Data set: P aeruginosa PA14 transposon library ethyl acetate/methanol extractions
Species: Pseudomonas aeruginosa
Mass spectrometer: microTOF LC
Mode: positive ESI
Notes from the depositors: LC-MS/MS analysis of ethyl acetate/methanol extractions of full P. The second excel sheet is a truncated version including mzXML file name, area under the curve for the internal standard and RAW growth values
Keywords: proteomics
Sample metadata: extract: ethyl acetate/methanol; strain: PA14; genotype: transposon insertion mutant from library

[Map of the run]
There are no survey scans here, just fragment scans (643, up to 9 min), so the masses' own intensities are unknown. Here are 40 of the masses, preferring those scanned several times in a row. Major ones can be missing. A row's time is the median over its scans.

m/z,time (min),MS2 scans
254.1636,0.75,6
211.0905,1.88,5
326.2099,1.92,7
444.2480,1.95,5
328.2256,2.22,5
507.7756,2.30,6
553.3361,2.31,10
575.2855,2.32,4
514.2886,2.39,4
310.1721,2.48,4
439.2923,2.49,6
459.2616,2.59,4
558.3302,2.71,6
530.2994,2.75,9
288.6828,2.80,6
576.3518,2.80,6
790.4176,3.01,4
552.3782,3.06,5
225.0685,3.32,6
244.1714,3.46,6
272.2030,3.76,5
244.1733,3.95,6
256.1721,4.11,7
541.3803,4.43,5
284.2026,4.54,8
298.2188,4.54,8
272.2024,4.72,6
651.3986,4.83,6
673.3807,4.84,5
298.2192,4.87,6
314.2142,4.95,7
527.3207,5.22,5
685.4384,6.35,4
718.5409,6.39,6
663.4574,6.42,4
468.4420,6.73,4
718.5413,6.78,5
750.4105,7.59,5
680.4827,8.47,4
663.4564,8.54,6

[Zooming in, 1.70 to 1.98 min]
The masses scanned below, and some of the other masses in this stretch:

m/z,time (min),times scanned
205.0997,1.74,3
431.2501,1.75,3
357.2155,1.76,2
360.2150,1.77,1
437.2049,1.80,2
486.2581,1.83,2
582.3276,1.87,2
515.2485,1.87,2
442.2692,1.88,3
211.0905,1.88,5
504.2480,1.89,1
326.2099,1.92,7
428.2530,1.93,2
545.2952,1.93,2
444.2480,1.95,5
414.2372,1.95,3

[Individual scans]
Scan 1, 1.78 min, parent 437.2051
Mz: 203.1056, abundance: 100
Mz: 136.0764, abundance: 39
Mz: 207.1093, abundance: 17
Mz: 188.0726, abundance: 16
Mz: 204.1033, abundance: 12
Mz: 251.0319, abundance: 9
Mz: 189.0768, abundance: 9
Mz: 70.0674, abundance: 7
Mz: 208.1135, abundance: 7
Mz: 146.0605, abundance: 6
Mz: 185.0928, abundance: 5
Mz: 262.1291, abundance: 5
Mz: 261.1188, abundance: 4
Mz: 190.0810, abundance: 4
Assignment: Ion C20H29N4O7+, likely [M+H]+ of C20H28N4O7; structure open. Estimated probability 0.90. Likely class: Polypeptides. This scan alone may not settle the call.
Peak assignments:
  136.0764: C8H10NO+
  146.0605: C9H8NO+
  185.0928: C8H13N2O3+
  188.0726: C11H10NO2+
  203.1056: C13H15O2+
  204.1033: C12H14NO2+
  207.1093: C6H15N4O4+
  251.0319: C10H7N2O6+
  261.1188: C9H17N4O5+
  262.1291: C11H20NO6+
Possible structures for C20H28N4O7 [M+H]+ (probability):
  0.08 CC(NC(=O)C(N)Cc1ccc(O)cc1)C(=O)N1CCCC1C(=O)NC(CO)C(=O)O (in silico)
  0.05 CC(N)C(=O)NC(Cc1ccc(O)cc1)C(=O)N1CCCC1C(=O)NC(CO)C(=O)O (in silico)
  0.87 none of these

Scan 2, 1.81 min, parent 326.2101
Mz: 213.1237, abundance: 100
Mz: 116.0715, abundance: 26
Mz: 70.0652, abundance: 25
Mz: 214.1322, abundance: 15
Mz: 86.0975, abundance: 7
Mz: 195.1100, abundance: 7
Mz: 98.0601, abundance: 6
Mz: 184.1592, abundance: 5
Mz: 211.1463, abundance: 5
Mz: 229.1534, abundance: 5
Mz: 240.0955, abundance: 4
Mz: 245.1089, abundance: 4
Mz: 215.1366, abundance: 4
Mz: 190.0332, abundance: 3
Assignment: [M+H]+ of C16H27N3O4; a weak lead is Ile-Pro-Pro, CCC(C)C(N)C(=O)N1CCCC1C(=O)N1CCCC1C(=O)O or something close to it. Estimated probability 0.52. Likely class: Polypeptides.
Peak assignments:
  70.0652: C4H8N+
  86.0975: C5H12N+
  98.0601: C5H8NO+
  116.0715: C5H10NO2+
  211.1463: C11H19N2O2+
  213.1237: C10H17N2O3+
  214.1322: C13H16N3+
  229.1534: C11H21N2O3+ loss of C5H7NO
  240.0955: C10H14N3O4+ loss of C6H14
Possible structures for C16H27N3O4 [M+H]+ (probability):
  0.34 Ile-Pro-Pro, CCC(C)C(N)C(=O)N1CCCC1C(=O)N1CCCC1C(=O)O
  0.30 Leu-Pro-Pro, CC(C)CC(N)C(=O)N1CCCC1C(=O)N1CCCC1C(=O)O
  0.36 none of these

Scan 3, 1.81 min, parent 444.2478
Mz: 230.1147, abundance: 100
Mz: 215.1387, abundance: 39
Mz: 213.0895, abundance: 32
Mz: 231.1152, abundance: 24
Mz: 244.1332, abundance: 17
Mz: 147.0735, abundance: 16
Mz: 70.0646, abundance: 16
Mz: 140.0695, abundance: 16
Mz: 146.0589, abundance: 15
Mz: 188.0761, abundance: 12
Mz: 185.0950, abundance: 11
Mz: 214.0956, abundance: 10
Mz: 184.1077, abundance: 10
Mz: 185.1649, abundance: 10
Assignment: Ion C19H34N5O7+, likely [M+H]+ of C19H33N5O7; structure open. This scan alone may not settle the call. Estimated probability 0.84.
Peak assignments:
  70.0646: C4H8N+
  140.0695: C7H10NO2+
  146.0589: C9H8NO+
  184.1077: C8H14N3O2+
  185.0950: C13H13O+
  185.1649: C10H21N2O+
  188.0761: C5H10N5O3+
  215.1387: C10H19N2O3+
  230.1147: C9H16N3O4+
  244.1332: C15H18NO2+
Possible structures for C19H33N5O7 [M+H]+ (probability):
  0.11 CC(C)C(NC(=O)C1CCCN1C(=O)C(NC(=O)C(N)CCC(N)=O)C(C)O)C(=O)O (in silico)
  0.89 none of these

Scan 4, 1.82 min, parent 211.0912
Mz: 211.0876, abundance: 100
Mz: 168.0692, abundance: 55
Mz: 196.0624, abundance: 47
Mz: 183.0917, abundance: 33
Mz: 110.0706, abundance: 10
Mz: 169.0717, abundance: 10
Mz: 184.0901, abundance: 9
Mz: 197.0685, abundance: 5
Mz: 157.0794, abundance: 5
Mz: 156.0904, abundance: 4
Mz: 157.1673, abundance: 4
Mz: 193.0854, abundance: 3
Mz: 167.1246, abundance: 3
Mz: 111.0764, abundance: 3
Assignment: Ion formula probably C10H15N2OS+. This ion alone may not settle the call. Some main peaks are unassigned, so the spectrum may be mixed.

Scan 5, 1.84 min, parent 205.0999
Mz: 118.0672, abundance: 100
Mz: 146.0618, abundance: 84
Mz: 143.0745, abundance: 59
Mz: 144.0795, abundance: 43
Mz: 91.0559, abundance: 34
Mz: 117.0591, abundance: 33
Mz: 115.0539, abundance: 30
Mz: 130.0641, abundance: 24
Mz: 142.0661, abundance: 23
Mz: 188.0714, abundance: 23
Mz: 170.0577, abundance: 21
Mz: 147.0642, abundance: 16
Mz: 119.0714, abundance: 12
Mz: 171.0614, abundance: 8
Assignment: [M+H]+ of C11H12N2O2, probably Tryptophan, NC(Cc1c[nH]c2ccccc12)C(=O)O. Estimated probability 0.70.
Peak assignments:
  91.0559: C7H7+
  115.0539: C9H7+ loss of C2H6N2O2
  130.0641: C9H8N+ indolylmethyl (quinolinium)
  142.0661: C10H8N+ loss of CH5NO2
  144.0795: C10H10N+ loss of CH3NO2
  146.0618: C9H8NO+ loss of C2H5NO
  188.0714: C11H10NO2+ loss of NH3
Possible structures for C11H12N2O2 [M+H]+ (probability):
  0.70 Tryptophan, NC(Cc1c[nH]c2ccccc12)C(=O)O
  0.30 none of these

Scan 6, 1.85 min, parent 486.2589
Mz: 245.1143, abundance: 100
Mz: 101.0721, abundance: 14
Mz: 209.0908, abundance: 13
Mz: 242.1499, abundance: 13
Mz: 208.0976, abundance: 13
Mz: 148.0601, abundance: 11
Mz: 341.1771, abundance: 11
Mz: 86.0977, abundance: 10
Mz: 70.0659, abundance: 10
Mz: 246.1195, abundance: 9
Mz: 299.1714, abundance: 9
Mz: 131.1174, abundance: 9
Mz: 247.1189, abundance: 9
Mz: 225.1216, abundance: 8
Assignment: Ion C21H36N5O8+, likely [M+H]+ of C21H35N5O8; structure open. This scan alone may not settle the call. Estimated probability 0.92.
Peak assignments:
  70.0659: C4H8N+
  86.0977: C5H12N+
  101.0721: C4H9N2O+
  131.1174: C6H15N2O+
  208.0976: C11H14NO3+
  209.0908: C10H13N2O3+
  242.1499: C11H20N3O3+
Possible structures for C21H35N5O8 [M+H]+ (probability):
  0.09 CC(C)CC(N)C(=O)NC(CCC(N)=O)C(=O)N1CCCC1C(=O)NC(CCC(=O)O)C(=O)O (in silico)
  0.06 CCC(C)C(N)C(=O)NC(CCC(N)=O)C(=O)N1CCCC1C(=O)NC(CCC(=O)O)C(=O)O (in silico)
  0.85 none of these

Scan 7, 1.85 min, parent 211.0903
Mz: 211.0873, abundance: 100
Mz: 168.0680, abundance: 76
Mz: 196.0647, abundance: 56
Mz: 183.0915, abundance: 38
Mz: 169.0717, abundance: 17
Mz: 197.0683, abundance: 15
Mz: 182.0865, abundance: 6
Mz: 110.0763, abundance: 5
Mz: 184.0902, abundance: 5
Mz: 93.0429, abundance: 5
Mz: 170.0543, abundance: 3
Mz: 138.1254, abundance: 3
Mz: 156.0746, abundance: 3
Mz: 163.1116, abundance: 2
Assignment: [M+H]+ of C13H10N2O, probably Pyocyanin, C[n+]1c2ccccc2nc2c([O-])cccc21. Estimated probability 0.89.
Peak assignments:
  93.0429: C5H5N2+
  183.0915: C12H11N2+ loss of CO
  211.0873: precursor
Possible structures for C13H10N2O [M+H]+ (probability):
  0.89 Pyocyanin, C[n+]1c2ccccc2nc2c([O-])cccc21
  0.11 none of these

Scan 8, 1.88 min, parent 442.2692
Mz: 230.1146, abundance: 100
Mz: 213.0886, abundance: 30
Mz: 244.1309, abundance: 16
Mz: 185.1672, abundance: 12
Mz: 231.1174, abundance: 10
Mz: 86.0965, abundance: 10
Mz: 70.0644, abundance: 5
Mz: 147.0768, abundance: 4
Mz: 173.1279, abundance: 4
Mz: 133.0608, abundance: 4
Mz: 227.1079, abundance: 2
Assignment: Ion C20H36N5O6+, likely [M+H]+ of C20H35N5O6; structure open. Estimated probability 0.86.
Peak assignments:
  70.0644: C4H8N+
  86.0965: C5H12N+
  147.0768: C5H11N2O3+
  173.1279: C8H17N2O2+
  230.1146: C9H16N3O4+
  244.1309: C10H18N3O4+
Possible structures for C20H35N5O6 [M+H]+ (probability):
  0.06 CCC(C)C(N)C(=O)NC(C(=O)N1CCCC1C(=O)NC(CC(N)=O)C(=O)O)C(C)C (in silico)
  0.04 CC(C)CC(N)C(=O)NC(C(=O)N1CCCC1C(=O)NC(CC(N)=O)C(=O)O)C(C)C (in silico)
  0.90 none of these

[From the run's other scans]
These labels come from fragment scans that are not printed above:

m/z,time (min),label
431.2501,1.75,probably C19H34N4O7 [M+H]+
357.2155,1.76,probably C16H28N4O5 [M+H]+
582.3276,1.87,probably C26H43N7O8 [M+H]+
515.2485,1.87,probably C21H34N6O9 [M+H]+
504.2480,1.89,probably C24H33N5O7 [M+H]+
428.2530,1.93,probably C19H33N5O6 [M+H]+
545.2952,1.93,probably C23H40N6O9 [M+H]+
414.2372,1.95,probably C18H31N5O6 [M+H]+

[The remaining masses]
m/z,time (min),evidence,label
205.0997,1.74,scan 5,"likely Tryptophan, C11H12N2O2 [M+H]+"
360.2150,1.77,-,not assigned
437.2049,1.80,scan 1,probably C20H28N4O7 [M+H]+
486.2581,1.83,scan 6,probably C21H35N5O8 [M+H]+
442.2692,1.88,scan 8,probably C20H35N5O6 [M+H]+
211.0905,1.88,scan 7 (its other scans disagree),"likely Pyocyanin, C13H10N2O [M+H]+"
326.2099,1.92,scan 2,"tentatively Ile-Pro-Pro or an isomer, C16H27N3O4 [M+H]+"
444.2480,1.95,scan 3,probably C19H33N5O7 [M+H]+